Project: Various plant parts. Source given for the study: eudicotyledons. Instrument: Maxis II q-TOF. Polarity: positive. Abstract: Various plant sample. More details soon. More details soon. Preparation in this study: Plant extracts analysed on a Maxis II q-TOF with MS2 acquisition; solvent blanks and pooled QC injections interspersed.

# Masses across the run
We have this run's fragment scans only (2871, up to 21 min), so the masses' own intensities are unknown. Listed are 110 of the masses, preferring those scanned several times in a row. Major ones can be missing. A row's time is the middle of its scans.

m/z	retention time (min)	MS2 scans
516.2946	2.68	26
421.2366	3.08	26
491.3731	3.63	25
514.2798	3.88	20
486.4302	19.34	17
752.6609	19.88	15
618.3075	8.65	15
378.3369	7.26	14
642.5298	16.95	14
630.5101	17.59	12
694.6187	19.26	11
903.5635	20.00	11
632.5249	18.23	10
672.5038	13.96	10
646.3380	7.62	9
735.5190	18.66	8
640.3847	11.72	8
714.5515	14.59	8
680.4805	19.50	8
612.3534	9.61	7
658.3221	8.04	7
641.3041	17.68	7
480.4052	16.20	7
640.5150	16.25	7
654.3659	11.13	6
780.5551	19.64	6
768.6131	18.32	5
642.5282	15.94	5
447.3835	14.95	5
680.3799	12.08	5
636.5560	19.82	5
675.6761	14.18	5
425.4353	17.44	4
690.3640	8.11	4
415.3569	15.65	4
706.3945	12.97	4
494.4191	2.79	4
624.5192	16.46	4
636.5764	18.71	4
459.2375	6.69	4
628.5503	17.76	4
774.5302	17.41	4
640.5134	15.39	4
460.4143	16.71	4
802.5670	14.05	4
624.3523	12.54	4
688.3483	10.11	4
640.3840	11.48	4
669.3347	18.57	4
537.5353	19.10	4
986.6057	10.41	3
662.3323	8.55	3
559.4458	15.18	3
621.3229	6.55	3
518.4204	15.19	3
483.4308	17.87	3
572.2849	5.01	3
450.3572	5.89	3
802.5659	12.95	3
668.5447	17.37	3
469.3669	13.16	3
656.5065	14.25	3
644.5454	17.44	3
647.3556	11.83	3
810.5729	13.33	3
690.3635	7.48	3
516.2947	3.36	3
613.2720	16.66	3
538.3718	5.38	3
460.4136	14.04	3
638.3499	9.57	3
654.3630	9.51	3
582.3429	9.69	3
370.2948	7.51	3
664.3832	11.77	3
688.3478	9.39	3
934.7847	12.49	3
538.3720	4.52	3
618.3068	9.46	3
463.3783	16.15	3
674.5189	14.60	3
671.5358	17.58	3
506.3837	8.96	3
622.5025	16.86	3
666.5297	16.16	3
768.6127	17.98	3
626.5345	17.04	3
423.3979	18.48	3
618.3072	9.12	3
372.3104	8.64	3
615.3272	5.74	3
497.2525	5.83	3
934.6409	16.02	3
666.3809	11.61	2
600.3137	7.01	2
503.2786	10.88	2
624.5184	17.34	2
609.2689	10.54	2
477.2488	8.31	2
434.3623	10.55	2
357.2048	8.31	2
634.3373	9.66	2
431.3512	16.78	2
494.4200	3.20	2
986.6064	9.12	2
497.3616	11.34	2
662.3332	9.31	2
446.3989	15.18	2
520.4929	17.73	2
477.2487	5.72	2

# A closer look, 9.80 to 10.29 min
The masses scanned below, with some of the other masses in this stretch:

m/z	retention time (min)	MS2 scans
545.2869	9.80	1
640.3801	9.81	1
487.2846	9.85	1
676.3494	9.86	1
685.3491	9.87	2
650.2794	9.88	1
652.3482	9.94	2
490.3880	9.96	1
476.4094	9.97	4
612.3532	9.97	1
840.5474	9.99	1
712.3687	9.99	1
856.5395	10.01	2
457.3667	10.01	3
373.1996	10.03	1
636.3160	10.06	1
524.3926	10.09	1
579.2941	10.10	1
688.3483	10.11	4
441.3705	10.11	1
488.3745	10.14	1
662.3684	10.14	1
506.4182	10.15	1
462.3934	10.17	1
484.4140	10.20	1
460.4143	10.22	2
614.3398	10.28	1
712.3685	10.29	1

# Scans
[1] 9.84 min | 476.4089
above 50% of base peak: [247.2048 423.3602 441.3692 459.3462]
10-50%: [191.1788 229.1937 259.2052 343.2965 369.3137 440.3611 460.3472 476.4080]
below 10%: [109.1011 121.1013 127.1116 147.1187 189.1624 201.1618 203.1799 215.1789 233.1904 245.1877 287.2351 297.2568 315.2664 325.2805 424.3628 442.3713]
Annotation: Ion C30H54NO3+, likely [M+NH4]+ of C30H50O3; structure open. (p = 0.97).
Fragment ions:
- 109.1011 C8H13+
- 127.1116 C8H15O+
- 189.1624 C14H21+
- 191.1788 C14H23+
- 201.1618 C15H21+
- 203.1799 C15H23+
- 215.1789 C16H23+
- 229.1937 C17H25+
- 233.1904 C16H25O+
- 245.1877 C17H25O+
- 247.2048 C17H27O+
- 259.2052 C18H27O+
- 287.2351 C20H31O+
- 315.2664 C22H35O+
- 343.2965 C24H39O+
- 423.3602 C30H47O+ (loss of 2 H2O + NH3)
- 440.3611 C30H48O2+•
- 441.3692 C30H49O2+ (loss of H2O + NH3)
- 476.4080 precursor

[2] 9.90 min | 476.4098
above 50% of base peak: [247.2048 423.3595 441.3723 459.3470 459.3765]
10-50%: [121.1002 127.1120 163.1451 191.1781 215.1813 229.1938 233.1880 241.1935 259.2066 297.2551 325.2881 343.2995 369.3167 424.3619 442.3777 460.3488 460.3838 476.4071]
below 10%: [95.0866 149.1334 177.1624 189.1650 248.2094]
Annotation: Ion C30H54NO3+, likely [M+NH4]+ of C30H50O3; structure open. (p = 0.97).
Fragment ions:
- 127.1120 C8H15O+
- 177.1624 C13H21+
- 191.1781 C14H23+
- 229.1938 C17H25+
- 233.1880 C16H25O+
- 241.1935 C18H25+
- 247.2048 C17H27O+
- 343.2995 C24H39O+
- 423.3595 C30H47O+ (loss of 2 H2O + NH3)
- 441.3723 C30H49O2+ (loss of H2O + NH3)
- 476.4071 precursor

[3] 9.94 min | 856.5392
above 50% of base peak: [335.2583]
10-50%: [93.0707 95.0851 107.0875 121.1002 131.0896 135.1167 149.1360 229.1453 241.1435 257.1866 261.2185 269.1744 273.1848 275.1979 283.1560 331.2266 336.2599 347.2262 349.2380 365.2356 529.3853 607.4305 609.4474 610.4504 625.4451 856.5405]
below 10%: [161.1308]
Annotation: Small ions: 135.1167 C10H15+, 95.0851 C7H11+. No confident formula. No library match.

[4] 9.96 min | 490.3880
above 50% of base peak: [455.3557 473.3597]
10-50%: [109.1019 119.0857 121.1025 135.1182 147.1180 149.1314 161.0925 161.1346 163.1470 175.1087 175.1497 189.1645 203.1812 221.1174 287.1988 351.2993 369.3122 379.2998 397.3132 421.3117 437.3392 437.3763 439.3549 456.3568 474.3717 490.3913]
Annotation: Composition C30H52NO4+; not identified further.

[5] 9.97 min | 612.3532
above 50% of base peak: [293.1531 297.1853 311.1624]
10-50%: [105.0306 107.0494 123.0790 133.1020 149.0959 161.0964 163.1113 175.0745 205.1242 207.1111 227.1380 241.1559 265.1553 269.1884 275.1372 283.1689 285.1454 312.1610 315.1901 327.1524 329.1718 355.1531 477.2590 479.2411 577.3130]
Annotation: Ion C35H50NO8+, likely [M+NH4]+ of C35H46O8; structure open. This scan alone may not settle the call. (p = 0.91).
Fragment ions:
- 107.0494 C7H7O+
- 123.0790 C8H11O+
- 149.0959 C10H13O+
- 161.0964 C11H13O+
- 163.1113 C11H15O+
- 175.0745 C11H11O2+
- 269.1884 C19H25O+
- 283.1689 C19H23O2+
- 293.1531 C20H21O2+
- 297.1853 C20H25O2+
- 311.1624 C20H23O3+
- 329.1718 C20H25O4+
- 355.1531 C21H23O5+
- 477.2590 C30H37O5+
- 479.2411 C29H35O6+
- 577.3130 C35H45O7+ (loss of H2O + NH3)

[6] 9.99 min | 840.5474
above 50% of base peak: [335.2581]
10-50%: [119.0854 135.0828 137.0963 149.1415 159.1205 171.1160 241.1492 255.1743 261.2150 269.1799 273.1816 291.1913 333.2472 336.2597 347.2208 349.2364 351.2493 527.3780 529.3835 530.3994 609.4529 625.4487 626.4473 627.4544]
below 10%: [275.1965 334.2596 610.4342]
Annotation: Small ions: 171.1160 C13H15+, 137.0963 C9H13O+, 119.0854 C9H11+. No confident formula. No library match.

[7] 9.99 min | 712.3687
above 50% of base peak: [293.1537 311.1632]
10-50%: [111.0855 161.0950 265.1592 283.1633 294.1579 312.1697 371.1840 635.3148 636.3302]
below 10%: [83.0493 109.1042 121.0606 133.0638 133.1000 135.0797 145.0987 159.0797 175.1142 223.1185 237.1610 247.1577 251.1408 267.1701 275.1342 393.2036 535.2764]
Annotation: Small ions: 83.0493 C5H7O+. No confident formula. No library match.

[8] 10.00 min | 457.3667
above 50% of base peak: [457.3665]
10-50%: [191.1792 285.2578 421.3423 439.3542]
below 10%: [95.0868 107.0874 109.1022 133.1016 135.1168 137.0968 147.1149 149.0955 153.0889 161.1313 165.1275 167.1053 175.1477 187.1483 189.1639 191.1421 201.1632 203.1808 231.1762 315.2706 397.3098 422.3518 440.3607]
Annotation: Ion C30H49O3+, likely [M+H]+ of C30H48O3; structure open. (p = 0.85).
Fragment ions:
- 135.1168 C10H15+
- 149.0955 C10H13O+
- 161.1313 C12H17+
- 165.1275 C11H17O+
- 167.1053 C10H15O2+
- 175.1477 C13H19+
- 187.1483 C14H19+
- 189.1639 C14H21+
- 191.1421 C13H19O+
- 191.1792 C14H23+
- 201.1632 C15H21+
- 285.2578 C21H33+
- 397.3098 C27H41O2+ (loss of C3H8O)
- 421.3423 C30H45O+ (loss of 2 H2O)
- 422.3518 C30H46O+•
- 439.3542 C30H47O2+ (loss of H2O)
- 440.3607 C30H48O2+•
- 457.3665 precursor

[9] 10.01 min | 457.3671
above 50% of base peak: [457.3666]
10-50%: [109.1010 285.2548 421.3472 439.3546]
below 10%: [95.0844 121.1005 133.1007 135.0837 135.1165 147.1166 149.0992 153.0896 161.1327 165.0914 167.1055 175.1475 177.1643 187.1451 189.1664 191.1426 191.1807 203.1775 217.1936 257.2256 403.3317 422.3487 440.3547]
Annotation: Ion C30H49O3+, likely [M+H]+ of C30H48O3; structure open. (p = 0.86).
Fragment ions:
- 95.0844 C7H11+
- 109.1010 C8H13+
- 135.1165 C10H15+
- 147.1166 C11H15+
- 153.0896 C9H13O2+
- 161.1327 C12H17+
- 165.0914 C10H13O2+
- 167.1055 C10H15O2+
- 175.1475 C13H19+
- 177.1643 C13H21+
- 191.1426 C13H19O+
- 203.1775 C15H23+
- 217.1936 C16H25+
- 257.2256 C19H29+
- 285.2548 C21H33+
- 421.3472 C30H45O+ (loss of 2 H2O)
- 439.3546 C30H47O2+ (loss of H2O)
- 457.3666 precursor

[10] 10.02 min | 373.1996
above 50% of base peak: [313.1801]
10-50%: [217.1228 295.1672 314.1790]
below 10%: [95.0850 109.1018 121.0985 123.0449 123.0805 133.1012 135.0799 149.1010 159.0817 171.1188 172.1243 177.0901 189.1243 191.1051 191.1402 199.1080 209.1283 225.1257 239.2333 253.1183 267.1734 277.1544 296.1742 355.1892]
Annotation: Ion C22H29O5+, likely [M+H]+ of C22H28O5; structure open. (p = 0.82).
Fragment ions:
- 95.0850 C7H11+
- 109.1018 C8H13+
- 123.0805 C8H11O+
- 135.0799 C9H11O+
- 177.0901 C11H13O2+
- 191.1051 C12H15O2+
- 217.1228 C14H17O2+
- 225.1257 C16H17O+
- 267.1734 C19H23O+
- 295.1672 C20H23O2+ (loss of C2H6O3)
- 313.1801 C20H25O3+ (loss of C2H4O2)
- 355.1892 C22H27O4+ (loss of H2O)

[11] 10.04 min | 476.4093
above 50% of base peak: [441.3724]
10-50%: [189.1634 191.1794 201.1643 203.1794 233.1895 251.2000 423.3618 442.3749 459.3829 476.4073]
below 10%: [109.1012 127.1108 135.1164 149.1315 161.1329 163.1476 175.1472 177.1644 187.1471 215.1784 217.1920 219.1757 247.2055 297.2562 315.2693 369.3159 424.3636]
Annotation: Composition C30H54NO3+; not identified further. (p = 1.00).
Fragment ions:
- 109.1012 C8H13+
- 127.1108 C8H15O+
- 135.1164 C10H15+
- 149.1315 C11H17+
- 161.1329 C12H17+
- 163.1476 C12H19+
- 175.1472 C13H19+
- 187.1471 C14H19+
- 189.1634 C14H21+
- 191.1794 C14H23+
- 201.1643 C15H21+
- 203.1794 C15H23+
- 215.1784 C16H23+
- 233.1895 C16H25O+
- 247.2055 C17H27O+
- 251.2000 C16H27O2+
- 423.3618 C30H47O+ (loss of 2 H2O + NH3)
- 441.3724 C30H49O2+ (loss of H2O + NH3)
- 459.3829 C30H51O3+ (loss of NH3)
- 476.4073 precursor

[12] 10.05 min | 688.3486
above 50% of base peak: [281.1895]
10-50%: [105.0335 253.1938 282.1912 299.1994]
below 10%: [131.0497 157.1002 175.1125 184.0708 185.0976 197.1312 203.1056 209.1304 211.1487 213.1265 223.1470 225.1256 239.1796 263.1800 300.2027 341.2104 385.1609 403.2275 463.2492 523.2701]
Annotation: Tentative composition C41H46N5O5+. (p = 0.56).
Fragment ions:
- 105.0335 C7H5O+
- 197.1312 C15H17+
- 211.1487 C16H19+
- 223.1470 C17H19+
- 225.1256 C16H17O+
- 239.1796 C18H23+
- 253.1938 C19H25+
- 263.1800 C20H23+
- 281.1895 C20H25O+
- 299.1994 C20H27O2+
- 341.2104 C22H29O3+

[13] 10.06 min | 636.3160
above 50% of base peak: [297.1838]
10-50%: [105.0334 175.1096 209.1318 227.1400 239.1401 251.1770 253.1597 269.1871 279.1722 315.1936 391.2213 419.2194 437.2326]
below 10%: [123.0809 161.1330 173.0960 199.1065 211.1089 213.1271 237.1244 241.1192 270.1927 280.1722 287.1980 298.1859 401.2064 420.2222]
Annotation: Ion C36H46NO9+, likely [M+NH4]+ of C36H42O9; structure open. (p = 0.99).
Fragment ions:
- 105.0334 C7H5O+
- 123.0809 C8H11O+
- 173.0960 C12H13O+
- 209.1318 C16H17+
- 213.1271 C15H17O+
- 251.1770 C19H23+
- 279.1722 C20H23O+
- 287.1980 C19H27O2+
- 297.1838 C20H25O2+
- 315.1936 C20H27O3+
- 419.2194 C27H31O4+
- 437.2326 C27H33O5+

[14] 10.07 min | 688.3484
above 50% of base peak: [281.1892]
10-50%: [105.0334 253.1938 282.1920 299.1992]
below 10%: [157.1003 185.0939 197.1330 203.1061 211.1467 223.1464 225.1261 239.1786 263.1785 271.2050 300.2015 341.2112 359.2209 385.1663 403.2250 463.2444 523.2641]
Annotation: Tentative composition C41H46N5O5+. (p = 0.56).
Fragment ions:
- 105.0334 C7H5O+
- 197.1330 C15H17+
- 211.1467 C16H19+
- 225.1261 C16H17O+
- 239.1786 C18H23+
- 253.1938 C19H25+
- 263.1785 C20H23+
- 281.1892 C20H25O+
- 299.1992 C20H27O2+
- 341.2112 C22H29O3+
- 403.2250 C27H31O3+
- 523.2641 C38H35O2+

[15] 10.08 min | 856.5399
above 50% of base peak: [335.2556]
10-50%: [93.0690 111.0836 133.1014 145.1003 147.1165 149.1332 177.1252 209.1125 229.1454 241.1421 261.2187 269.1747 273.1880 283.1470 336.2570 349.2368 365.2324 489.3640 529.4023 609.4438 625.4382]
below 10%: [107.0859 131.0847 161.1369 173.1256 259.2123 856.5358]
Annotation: Small ions: 147.1165 C11H15+, 145.1003 C11H13+, 131.0847 C10H11+, 107.0859 C8H11+, 93.0690 C7H9+. No confident formula. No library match.

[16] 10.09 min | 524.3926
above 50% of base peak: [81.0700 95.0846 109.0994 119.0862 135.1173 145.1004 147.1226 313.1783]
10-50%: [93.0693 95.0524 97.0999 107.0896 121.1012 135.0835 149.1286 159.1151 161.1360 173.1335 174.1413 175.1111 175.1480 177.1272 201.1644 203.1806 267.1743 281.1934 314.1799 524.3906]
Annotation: Tentative composition C30H54NO6+. This scan alone may not settle the call.

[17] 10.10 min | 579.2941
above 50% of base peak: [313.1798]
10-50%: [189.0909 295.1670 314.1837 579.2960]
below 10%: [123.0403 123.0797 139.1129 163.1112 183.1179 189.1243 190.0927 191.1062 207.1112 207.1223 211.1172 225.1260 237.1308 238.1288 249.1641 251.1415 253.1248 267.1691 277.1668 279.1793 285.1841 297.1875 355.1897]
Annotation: Tentative composition C34H43O8+. (p = 0.71).
Fragment ions:
- 163.1112 C11H15O+
- 189.0909 C12H13O2+
- 211.1172 C8H19O6+
- 225.1260 C16H17O+
- 249.1641 C19H21+
- 251.1415 C18H19O+
- 295.1670 C20H23O2+
- 313.1798 C20H25O3+
- 355.1897 C22H27O4+
- 579.2960 precursor

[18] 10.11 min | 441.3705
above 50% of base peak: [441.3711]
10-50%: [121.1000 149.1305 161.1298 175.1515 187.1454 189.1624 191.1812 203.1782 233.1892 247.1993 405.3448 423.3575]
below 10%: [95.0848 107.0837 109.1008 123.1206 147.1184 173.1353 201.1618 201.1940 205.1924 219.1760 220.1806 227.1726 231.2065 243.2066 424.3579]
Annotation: Composition C30H49O2+; not identified further.

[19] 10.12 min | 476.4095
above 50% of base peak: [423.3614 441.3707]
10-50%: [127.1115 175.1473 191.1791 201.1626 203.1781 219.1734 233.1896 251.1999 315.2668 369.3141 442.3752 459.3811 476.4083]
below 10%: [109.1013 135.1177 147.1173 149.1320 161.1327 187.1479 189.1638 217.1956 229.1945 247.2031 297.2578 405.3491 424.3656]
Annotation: Composition C30H54NO3+; not identified further. (p = 1.00).
Fragment ions:
- 109.1013 C8H13+
- 127.1115 C8H15O+
- 147.1173 C11H15+
- 149.1320 C11H17+
- 161.1327 C12H17+
- 175.1473 C13H19+
- 187.1479 C14H19+
- 189.1638 C14H21+
- 191.1791 C14H23+
- 201.1626 C15H21+
- 203.1781 C15H23+
- 217.1956 C16H25+
- 219.1734 C15H23O+
- 229.1945 C17H25+
- 233.1896 C16H25O+
- 251.1999 C16H27O2+
- 315.2668 C22H35O+
- 405.3491 C30H45+
- 423.3614 C30H47O+ (loss of 2 H2O + NH3)
- 441.3707 C30H49O2+ (loss of H2O + NH3)
- 459.3811 C30H51O3+ (loss of NH3)
- 476.4083 precursor

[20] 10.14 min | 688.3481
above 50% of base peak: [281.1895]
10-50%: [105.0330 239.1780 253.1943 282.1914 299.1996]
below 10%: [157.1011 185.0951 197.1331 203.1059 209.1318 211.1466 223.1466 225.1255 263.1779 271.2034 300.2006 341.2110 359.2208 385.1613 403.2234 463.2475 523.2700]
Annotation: Tentative composition C41H46N5O5+. (p = 0.56).
Fragment ions:
- 105.0330 C7H5O+
- 197.1331 C15H17+
- 211.1466 C16H19+
- 239.1780 C18H23+
- 253.1943 C19H25+
- 263.1779 C20H23+
- 281.1895 C20H25O+
- 299.1996 C20H27O2+
- 341.2110 C22H29O3+

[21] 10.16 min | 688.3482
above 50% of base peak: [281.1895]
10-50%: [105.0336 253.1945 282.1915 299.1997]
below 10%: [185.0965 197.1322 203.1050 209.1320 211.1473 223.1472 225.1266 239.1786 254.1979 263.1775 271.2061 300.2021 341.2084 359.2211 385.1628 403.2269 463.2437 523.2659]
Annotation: Tentative composition C41H46N5O5+. (p = 0.56).
Fragment ions:
- 105.0336 C7H5O+
- 197.1322 C15H17+
- 211.1473 C16H19+
- 225.1266 C16H17O+
- 239.1786 C18H23+
- 253.1945 C19H25+
- 263.1775 C20H23+
- 281.1895 C20H25O+
- 299.1997 C20H27O2+
- 403.2269 C27H31O3+
- 523.2659 C32H35N4O3+

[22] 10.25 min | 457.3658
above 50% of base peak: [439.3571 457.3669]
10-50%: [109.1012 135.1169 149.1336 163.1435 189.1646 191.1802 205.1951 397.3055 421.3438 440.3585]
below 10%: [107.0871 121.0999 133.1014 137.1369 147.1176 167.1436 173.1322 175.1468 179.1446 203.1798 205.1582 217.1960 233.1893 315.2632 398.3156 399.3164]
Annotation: Ion C30H49O3+, likely [M+H]+ of C30H48O3; structure open. This scan alone may not settle the call. (p = 0.73).
Fragment ions:
- 109.1012 C8H13+
- 135.1169 C10H15+
- 173.1322 C13H17+
- 175.1468 C13H19+
- 203.1798 C15H23+
- 205.1582 C14H21O+
- 205.1951 C15H25+
- 233.1893 C16H25O+
- 421.3438 C30H45O+ (loss of 2 H2O)
- 439.3571 C30H47O2+ (loss of H2O)
- 457.3669 precursor

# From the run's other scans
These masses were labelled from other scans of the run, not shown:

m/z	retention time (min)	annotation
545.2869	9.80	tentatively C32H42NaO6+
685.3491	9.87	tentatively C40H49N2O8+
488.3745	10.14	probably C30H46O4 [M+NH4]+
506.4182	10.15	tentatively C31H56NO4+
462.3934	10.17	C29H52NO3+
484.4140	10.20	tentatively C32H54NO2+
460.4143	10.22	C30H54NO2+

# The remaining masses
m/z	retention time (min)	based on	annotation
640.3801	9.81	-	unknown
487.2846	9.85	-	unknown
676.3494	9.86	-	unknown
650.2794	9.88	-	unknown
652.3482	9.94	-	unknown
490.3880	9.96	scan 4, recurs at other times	probably C30H52NO4+ (perhaps background, or a peak's tail)
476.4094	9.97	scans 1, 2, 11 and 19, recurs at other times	probably C30H50O3 [M+NH4]+ (perhaps background, or a peak's tail)
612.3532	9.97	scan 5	probably C35H46O8 [M+NH4]+
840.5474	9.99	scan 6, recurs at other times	unknown (perhaps background, or a peak's tail)
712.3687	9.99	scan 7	unknown
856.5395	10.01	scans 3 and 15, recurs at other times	unknown (perhaps background, or a peak's tail)
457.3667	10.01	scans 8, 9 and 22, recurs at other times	probably C30H48O3 [M+H]+ (perhaps background, or a peak's tail)
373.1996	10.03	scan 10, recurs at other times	probably C22H28O5 [M+H]+ (perhaps background, or a peak's tail)
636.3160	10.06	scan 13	probably C36H42O9 [M+NH4]+
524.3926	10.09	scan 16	tentatively C30H54NO6+
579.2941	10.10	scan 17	tentatively C34H43O8+
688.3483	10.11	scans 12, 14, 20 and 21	tentatively C41H46N5O5+
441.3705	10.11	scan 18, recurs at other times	probably C30H49O2+ (perhaps background, or a peak's tail)
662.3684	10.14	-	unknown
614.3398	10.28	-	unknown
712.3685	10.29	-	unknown